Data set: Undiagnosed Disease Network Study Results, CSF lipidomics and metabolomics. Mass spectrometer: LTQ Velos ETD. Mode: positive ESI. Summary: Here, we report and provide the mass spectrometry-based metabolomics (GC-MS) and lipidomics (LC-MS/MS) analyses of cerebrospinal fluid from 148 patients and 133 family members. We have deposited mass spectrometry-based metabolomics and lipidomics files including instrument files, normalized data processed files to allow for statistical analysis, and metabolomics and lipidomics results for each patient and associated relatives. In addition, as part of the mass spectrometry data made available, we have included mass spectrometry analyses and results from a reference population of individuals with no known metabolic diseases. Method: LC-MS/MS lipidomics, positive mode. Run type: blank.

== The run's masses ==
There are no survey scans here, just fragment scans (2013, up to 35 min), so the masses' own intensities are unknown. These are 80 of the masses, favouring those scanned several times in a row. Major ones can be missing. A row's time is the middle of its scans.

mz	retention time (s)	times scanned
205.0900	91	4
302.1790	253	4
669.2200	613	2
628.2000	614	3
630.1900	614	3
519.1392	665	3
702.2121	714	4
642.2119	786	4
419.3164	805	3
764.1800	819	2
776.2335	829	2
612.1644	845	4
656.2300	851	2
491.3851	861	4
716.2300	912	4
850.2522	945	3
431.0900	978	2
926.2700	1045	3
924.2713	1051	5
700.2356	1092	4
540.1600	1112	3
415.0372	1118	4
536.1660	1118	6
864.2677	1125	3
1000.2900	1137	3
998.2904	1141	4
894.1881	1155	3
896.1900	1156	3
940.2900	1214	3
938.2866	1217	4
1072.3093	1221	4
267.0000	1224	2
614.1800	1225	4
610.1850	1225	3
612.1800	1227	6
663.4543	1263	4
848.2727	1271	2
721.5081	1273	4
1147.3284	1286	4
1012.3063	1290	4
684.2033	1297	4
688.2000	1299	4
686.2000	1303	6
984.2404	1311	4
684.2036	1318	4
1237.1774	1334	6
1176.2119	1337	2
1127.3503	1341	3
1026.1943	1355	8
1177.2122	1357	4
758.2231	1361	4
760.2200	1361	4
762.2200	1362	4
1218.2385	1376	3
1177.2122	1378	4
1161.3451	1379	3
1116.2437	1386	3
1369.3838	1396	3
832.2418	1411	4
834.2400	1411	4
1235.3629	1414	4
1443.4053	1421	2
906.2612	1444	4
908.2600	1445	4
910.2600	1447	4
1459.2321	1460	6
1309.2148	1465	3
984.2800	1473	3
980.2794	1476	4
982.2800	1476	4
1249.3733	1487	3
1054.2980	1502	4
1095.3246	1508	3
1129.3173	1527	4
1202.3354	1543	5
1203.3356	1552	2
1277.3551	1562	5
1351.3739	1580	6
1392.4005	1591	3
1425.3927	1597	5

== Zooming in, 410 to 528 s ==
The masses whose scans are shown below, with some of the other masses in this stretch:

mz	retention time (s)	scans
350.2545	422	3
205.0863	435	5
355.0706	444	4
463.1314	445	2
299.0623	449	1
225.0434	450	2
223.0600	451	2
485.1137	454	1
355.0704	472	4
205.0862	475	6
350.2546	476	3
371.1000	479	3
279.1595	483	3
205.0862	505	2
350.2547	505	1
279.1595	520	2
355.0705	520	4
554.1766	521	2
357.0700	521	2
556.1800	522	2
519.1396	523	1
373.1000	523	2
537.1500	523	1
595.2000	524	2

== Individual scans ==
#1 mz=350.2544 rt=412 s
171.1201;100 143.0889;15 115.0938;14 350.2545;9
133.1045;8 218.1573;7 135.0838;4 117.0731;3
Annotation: Candidate ion formulas, none certain: C18H40NOS2+, score 0.11.

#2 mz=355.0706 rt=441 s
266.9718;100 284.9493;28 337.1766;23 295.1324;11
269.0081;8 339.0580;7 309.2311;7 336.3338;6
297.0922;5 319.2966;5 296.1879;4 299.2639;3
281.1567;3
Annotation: Reads as siloxane background ion. A better scan would help confirm this. (p = 0.93)

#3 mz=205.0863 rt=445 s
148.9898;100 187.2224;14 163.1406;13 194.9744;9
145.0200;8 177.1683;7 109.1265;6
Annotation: Tentative composition C12H13O3+. A better scan would help confirm this. Some main peaks are unassigned, so the spectrum may be mixed.

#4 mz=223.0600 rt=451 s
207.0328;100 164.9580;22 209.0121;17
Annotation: Likely magnesium adduct ion: MgC5H15N2O4S+. (p = 0.68)

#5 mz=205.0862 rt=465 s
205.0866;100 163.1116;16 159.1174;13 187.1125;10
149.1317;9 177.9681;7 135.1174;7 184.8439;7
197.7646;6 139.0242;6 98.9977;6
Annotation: Tentative composition C12H13O3+. A better scan would help confirm this.

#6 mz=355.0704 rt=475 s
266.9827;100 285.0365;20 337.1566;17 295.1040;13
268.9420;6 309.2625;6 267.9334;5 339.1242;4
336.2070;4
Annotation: Reads as siloxane background ion. A better scan would help confirm this. (p = 0.93)

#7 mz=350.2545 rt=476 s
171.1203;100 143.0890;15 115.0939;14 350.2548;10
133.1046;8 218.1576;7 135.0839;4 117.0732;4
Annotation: Candidate ion formulas, none certain: C18H40NOS2+, score 0.10.

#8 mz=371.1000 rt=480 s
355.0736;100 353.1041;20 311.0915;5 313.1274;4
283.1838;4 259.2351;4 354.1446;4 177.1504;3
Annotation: Reads as siloxane background ion. A better scan would help confirm this. (p = 0.93)

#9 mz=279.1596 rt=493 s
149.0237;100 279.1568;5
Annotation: Ion C16H23O4+, likely [M+H]+ of C16H22O4; structure open. (p = 0.90). Likely class: Benzene and substituted derivatives. A better scan would help confirm this.
Ranked candidates for C16H22O4 [M+H]+: Dibutyl phthalate, CCCCOC(=O)c1ccccc1C(=O)OCCCC (0.24); Octyl hydrogen phthalate, CCCCCCCCOC(=O)c1ccccc1C(=O)O (0.05); Diisobutyl phthalate, CC(C)COC(=O)c1ccccc1C(=O)OCC(C)C (0.04); something else (0.67)
Peak formulas, by exact mass: 149.0237 C8H5O3+; 279.1568 C16H23O4+ (precursor)

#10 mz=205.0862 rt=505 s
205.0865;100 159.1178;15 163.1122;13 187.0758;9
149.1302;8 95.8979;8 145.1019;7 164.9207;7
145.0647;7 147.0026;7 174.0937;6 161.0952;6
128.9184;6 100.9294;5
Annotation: Ion C12H13O3+, likely [M+H]+ of C12H12O3; structure open.

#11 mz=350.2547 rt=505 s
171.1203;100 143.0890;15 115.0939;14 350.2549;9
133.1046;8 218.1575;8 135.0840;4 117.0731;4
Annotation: Candidate ion formulas, none certain: C18H40NOS2+, score 0.13.

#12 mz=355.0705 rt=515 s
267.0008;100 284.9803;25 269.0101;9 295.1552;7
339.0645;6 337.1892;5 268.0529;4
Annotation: Reads as siloxane background ion. A better scan would help confirm this. (p = 0.93)

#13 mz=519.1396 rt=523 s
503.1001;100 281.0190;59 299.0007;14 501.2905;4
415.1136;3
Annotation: Reads as siloxane background ion. A better scan would help confirm this. (p = 0.93)

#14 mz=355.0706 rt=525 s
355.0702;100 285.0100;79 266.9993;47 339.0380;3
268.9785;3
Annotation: Reads as siloxane background ion. (p = 0.95)

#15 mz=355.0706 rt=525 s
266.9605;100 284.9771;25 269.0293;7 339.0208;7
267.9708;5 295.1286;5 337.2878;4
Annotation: Reads as siloxane background ion. A better scan would help confirm this. (p = 0.93)

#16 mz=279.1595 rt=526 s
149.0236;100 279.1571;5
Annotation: Ion C16H23O4+, likely [M+H]+ of C16H22O4; structure open. (p = 0.84). Likely class: Benzene and substituted derivatives.
Ranked candidates for C16H22O4 [M+H]+: Dibutyl phthalate, CCCCOC(=O)c1ccccc1C(=O)OCCCC (0.26); Diisobutyl phthalate, CC(C)COC(=O)c1ccccc1C(=O)OCC(C)C (0.06); Octyl hydrogen phthalate, CCCCCCCCOC(=O)c1ccccc1C(=O)O (0.06); something else (0.62)
Peak formulas, by exact mass: 149.0236 C8H5O3+; 279.1571 C16H23O4+ (precursor)

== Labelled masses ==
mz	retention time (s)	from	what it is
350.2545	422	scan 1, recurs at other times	unassigned (perhaps background, or a peak's tail)
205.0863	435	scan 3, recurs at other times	tentatively C12H13O3+ (the spectrum may be mixed) (perhaps background, or a peak's tail)
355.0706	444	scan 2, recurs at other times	probably a siloxane background ion (perhaps background, or a peak's tail)
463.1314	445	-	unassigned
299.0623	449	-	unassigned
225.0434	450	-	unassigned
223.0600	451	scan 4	probably a magnesium adduct ion
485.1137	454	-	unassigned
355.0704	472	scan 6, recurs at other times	probably a siloxane background ion (perhaps background, or a peak's tail)
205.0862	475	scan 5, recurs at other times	tentatively C12H13O3+ (perhaps background, or a peak's tail)
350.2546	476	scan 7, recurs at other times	unassigned (perhaps background, or a peak's tail)
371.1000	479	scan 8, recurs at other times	probably a siloxane background ion (perhaps background, or a peak's tail)
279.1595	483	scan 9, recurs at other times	probably C16H22O4 [M+H]+ (perhaps background, or a peak's tail)
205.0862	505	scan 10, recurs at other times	probably C12H12O3 [M+H]+ (perhaps background, or a peak's tail)
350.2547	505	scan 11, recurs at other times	unassigned (perhaps background, or a peak's tail)
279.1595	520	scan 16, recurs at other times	probably C16H22O4 [M+H]+ (perhaps background, or a peak's tail)
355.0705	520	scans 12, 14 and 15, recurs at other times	probably a siloxane background ion (perhaps background, or a peak's tail)
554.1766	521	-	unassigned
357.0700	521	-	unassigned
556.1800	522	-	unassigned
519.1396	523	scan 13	probably a siloxane background ion
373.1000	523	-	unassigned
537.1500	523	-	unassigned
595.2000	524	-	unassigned